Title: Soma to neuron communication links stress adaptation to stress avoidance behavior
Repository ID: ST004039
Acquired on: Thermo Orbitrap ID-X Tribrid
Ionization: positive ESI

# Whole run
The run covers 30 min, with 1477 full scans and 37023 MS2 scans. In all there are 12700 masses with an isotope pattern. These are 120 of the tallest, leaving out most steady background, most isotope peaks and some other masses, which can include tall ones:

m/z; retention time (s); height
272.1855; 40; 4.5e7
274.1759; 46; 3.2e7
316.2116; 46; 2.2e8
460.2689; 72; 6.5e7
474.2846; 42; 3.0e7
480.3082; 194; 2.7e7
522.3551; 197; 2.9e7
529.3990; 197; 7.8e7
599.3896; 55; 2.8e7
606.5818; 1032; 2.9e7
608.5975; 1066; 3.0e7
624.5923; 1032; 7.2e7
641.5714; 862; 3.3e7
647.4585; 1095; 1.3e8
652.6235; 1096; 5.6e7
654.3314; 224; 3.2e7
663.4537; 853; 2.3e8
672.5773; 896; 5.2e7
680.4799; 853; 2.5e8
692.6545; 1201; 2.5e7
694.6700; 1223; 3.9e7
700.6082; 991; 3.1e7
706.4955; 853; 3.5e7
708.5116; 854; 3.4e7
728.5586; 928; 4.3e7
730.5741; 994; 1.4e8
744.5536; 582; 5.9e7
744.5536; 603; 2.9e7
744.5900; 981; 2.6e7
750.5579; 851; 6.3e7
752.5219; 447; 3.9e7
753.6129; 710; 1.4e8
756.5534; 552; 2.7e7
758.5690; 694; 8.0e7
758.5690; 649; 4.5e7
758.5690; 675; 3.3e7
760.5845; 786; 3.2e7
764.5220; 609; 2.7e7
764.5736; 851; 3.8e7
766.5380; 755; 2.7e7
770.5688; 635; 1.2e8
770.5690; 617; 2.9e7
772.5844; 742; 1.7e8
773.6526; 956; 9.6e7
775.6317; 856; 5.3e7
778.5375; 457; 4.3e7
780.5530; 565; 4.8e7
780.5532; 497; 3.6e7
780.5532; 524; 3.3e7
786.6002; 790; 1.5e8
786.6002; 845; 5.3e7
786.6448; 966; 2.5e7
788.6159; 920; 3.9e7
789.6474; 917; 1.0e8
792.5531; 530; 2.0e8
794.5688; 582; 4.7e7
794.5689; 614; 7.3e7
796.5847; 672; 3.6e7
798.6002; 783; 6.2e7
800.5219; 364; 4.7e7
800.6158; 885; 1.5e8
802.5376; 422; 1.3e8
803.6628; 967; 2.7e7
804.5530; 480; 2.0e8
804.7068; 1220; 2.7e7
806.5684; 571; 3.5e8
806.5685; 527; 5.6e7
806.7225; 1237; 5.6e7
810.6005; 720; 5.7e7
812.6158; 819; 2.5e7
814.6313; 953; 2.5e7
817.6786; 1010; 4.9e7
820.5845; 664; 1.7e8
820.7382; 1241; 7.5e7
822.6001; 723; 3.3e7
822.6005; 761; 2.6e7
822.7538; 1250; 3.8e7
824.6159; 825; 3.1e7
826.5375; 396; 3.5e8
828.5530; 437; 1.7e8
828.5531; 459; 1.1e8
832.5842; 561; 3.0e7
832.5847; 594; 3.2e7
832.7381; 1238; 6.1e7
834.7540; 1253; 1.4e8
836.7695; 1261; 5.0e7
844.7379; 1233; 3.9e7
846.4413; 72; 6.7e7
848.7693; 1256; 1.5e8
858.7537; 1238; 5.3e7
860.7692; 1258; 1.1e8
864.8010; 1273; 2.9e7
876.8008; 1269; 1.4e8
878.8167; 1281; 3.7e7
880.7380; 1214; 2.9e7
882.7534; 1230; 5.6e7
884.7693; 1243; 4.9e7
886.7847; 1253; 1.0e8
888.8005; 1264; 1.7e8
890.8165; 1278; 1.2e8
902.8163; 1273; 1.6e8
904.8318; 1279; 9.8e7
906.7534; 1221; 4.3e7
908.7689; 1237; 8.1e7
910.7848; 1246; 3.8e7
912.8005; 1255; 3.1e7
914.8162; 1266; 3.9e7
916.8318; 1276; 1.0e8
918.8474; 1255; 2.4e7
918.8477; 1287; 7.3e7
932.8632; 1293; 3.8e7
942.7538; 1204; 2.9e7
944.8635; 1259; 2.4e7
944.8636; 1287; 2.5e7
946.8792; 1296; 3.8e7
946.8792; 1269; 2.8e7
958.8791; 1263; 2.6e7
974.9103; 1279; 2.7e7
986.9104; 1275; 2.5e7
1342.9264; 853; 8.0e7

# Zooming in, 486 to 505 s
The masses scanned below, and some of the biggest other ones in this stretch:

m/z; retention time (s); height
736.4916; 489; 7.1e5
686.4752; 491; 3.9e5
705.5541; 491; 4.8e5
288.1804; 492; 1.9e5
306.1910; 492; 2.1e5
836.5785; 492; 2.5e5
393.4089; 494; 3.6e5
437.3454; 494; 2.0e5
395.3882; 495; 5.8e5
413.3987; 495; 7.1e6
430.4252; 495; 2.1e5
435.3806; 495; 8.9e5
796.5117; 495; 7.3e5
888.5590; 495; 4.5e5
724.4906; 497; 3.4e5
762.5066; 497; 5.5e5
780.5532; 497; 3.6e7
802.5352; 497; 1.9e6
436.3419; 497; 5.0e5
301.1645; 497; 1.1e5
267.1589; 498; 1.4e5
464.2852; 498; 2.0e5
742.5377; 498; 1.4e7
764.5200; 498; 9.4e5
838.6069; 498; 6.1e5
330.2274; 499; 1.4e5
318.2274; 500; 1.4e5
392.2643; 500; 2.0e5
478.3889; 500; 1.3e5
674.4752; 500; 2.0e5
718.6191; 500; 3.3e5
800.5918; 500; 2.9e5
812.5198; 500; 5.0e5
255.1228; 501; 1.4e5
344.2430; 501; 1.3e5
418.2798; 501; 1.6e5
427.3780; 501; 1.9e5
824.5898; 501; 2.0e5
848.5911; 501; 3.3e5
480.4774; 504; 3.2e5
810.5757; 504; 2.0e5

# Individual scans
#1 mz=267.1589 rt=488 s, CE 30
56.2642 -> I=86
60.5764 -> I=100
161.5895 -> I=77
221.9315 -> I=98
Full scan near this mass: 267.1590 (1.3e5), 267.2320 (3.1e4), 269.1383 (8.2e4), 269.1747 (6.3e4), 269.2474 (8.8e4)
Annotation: Ion formula probably C15H23O4+. A better scan would help confirm this. Much of the strong signal is not assigned to this ion.

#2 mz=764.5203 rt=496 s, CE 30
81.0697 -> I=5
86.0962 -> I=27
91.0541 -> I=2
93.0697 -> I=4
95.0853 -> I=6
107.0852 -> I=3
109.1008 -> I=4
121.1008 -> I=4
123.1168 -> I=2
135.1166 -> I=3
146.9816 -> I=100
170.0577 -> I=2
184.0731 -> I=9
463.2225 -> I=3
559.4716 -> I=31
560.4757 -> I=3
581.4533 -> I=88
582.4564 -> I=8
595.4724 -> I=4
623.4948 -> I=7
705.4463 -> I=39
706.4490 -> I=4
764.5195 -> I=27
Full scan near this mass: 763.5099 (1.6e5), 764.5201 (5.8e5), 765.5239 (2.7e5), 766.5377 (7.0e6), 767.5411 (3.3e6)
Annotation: Composition C41H76NNaO8P+; not identified further. Class: Glycerophospholipids.

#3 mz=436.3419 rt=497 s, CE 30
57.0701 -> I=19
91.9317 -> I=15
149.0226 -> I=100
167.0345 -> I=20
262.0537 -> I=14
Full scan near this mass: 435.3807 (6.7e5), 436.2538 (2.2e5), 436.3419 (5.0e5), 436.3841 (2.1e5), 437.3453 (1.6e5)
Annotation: Composition C26H46NO4+; not identified further. Class: Benzene and substituted derivatives.
Possible structures for C26H42O4 [M+NH4]+ (probability): Dinonyl phthalate, CCCCCCCCCOC(=O)c1ccccc1C(=O)OCCCCCCCCC 18%; Octyl decyl phthalate, CCCCCCCCCCOC(=O)c1ccccc1C(=O)OCCCCCCCC 7%; 2-octadecoxycarbonylbenzoic acid, CCCCCCCCCCCCCCCCCCOC(=O)c1ccccc1C(=O)O 6%; bis(2-ethylheptyl) benzene-1,2-dicarboxylate, CCCCCC(CC)COC(=O)c1ccccc1C(=O)OCC(CC)CCCCC 4%; CCCCC(C)COC(=O)c1ccccc1C(=O)OCCC(C)CC(C)CCCC 3%; not listed 62%

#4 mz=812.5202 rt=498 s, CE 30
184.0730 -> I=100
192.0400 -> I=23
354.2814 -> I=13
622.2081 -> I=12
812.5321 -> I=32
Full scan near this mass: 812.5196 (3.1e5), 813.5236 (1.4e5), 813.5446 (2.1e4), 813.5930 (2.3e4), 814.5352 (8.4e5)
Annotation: Composition C45H76NNaO8P+; not identified further. Class: Glycerophospholipids. Another ion of the same compound would help confirm this.

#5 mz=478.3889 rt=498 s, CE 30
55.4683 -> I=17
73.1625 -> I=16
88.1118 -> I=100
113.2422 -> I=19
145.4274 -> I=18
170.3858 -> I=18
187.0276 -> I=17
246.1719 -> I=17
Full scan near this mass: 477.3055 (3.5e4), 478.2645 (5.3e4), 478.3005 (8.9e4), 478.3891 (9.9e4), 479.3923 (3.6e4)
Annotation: Ion formula probably C29H52NO4+. The spectrum may be mixed.

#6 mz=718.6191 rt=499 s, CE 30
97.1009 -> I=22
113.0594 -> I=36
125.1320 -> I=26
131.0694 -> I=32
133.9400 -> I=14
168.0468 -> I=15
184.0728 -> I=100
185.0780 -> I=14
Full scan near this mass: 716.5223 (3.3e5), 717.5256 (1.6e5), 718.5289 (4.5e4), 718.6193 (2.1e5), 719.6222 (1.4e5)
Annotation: Low-mass fragments fit 125.1320 C9H17+, 113.0594 C6H9O2+, 97.1009 C7H13+. No formula scored well. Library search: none.

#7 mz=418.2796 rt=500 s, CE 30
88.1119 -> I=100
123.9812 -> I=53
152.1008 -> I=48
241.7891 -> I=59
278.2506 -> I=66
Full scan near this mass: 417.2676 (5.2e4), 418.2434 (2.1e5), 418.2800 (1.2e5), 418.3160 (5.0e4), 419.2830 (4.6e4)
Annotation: Ion formula probably C21H40NO7+. A better scan would help confirm this. The spectrum may be mixed.

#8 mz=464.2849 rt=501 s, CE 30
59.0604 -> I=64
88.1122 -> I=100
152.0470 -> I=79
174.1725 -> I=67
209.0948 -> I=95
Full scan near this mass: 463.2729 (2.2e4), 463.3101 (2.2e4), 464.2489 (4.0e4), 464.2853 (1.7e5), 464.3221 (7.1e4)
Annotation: Ion formula probably C22H42NO9+. Another ion of the same compound would help confirm this.

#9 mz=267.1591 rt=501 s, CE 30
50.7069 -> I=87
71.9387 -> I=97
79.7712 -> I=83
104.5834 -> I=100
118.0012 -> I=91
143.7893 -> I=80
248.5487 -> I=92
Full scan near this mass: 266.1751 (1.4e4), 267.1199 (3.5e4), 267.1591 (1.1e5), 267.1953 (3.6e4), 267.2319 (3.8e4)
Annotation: Ion formula probably C15H23O4+. A better scan would help confirm this. Much of the strong signal is not assigned to this ion.

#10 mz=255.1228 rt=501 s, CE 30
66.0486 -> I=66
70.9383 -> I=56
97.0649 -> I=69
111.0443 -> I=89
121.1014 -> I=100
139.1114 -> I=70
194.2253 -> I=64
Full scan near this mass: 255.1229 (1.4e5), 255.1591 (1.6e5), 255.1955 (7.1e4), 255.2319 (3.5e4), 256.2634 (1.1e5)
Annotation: Ion formula probably C13H19O5+. Another ion of the same compound would help confirm this. The spectrum may be mixed.

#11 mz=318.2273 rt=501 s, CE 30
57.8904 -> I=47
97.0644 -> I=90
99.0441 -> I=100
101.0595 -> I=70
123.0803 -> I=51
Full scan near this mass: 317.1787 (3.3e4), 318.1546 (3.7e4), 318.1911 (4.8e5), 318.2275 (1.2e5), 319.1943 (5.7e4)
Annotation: Ion formula probably C16H32NO5+. A better scan would help confirm this. The spectrum may be mixed.

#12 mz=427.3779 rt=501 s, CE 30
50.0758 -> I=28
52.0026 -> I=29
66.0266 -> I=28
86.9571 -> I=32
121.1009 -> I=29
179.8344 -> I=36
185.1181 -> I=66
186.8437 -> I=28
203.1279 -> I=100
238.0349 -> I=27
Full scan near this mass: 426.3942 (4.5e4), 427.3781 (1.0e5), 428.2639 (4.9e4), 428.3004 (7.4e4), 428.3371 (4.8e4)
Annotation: Ion formula probably C26H51O4+. Much of the strong signal is not assigned to this ion.

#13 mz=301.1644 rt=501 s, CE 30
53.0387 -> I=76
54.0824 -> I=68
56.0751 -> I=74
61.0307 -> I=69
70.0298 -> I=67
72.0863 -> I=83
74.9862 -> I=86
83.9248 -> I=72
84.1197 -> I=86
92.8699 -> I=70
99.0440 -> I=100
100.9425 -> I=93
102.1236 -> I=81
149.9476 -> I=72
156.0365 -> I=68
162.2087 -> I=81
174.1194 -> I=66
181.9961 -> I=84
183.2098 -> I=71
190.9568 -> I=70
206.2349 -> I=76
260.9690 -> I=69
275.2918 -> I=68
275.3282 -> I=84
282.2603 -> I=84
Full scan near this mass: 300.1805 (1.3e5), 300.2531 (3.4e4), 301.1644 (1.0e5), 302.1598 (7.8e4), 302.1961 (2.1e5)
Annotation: Ion formula probably C15H25O6+. Another ion of the same compound would help confirm this. Much of the strong signal is not assigned to this ion.

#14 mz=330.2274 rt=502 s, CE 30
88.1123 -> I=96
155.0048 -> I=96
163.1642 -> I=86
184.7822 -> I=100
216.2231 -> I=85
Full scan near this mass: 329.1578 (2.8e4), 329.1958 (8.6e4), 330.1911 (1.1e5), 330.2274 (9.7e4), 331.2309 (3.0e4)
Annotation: Ion formula probably C17H32NO5+. A better scan would help confirm this. Much of the strong signal is not assigned to this ion. The spectrum may be mixed.

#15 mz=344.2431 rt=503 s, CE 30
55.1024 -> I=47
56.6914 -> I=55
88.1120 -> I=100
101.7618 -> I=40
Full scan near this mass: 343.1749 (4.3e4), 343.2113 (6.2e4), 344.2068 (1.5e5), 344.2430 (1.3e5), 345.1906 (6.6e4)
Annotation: Ion formula probably C18H34NO5+. A better scan would help confirm this. Much of the strong signal is not assigned to this ion. The spectrum may be mixed.

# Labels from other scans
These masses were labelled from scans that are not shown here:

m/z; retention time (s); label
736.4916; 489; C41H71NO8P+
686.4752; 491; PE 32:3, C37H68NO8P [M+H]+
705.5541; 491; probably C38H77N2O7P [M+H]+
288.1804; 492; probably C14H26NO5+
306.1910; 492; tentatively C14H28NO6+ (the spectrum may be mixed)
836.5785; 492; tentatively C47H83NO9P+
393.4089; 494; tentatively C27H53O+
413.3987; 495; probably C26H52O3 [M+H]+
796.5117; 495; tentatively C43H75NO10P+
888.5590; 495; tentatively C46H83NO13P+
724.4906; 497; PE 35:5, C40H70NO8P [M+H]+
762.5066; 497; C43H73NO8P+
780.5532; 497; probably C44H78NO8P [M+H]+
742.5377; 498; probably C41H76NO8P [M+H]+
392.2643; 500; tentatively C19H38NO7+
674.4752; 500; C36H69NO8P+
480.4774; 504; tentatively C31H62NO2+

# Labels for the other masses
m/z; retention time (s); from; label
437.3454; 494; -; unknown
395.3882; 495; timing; probably [M+H-H2O]+ of the molecule that gives 413.3987 (C26H52O3)
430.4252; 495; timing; probably [M+NH4]+ of the molecule that gives 413.3987 (C26H52O3)
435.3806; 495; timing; probably [M+Na]+ of the molecule that gives 413.3987 (C26H52O3)
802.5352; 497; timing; probably [M+Na]+ of the molecule that gives 780.5532 (C44H78NO8P)
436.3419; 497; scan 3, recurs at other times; C26H46NO4+ (perhaps background, or a peak's tail)
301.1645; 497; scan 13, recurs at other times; tentatively C15H25O6+ (the spectrum may be mixed) (perhaps background, or a peak's tail)
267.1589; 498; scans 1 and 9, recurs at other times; tentatively C15H23O4+ (the spectrum may be mixed) (perhaps background, or a peak's tail)
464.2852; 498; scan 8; tentatively C22H42NO9+
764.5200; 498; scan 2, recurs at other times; C41H76NNaO8P+ (perhaps background, or a peak's tail)
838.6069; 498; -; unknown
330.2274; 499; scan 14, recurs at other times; tentatively C17H32NO5+ (the spectrum may be mixed) (perhaps background, or a peak's tail)
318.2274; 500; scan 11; tentatively C16H32NO5+ (the spectrum may be mixed)
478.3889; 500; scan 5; tentatively C29H52NO4+ (the spectrum may be mixed)
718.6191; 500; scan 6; unknown
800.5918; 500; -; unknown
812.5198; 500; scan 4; probably C45H76NNaO8P+
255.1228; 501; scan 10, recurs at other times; tentatively C13H19O5+ (the spectrum may be mixed) (perhaps background, or a peak's tail)
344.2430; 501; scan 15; tentatively C18H34NO5+ (the spectrum may be mixed)
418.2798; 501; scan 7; tentatively C21H40NO7+ (the spectrum may be mixed)
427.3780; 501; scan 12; tentatively C26H51O4+ (the spectrum may be mixed)
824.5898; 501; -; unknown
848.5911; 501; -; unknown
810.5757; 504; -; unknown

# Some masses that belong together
- At 495 s, 4 masses probably come from one molecule, C26H52O3: 413.3987 [M+H]+, 435.3806 [M+Na]+, 430.4252 [M+NH4]+ and 395.3882 [M+H-H2O]+.
- At 497 s, 2 masses probably come from one molecule, C44H78NO8P: 780.5532 [M+H]+ and 802.5352 [M+Na]+.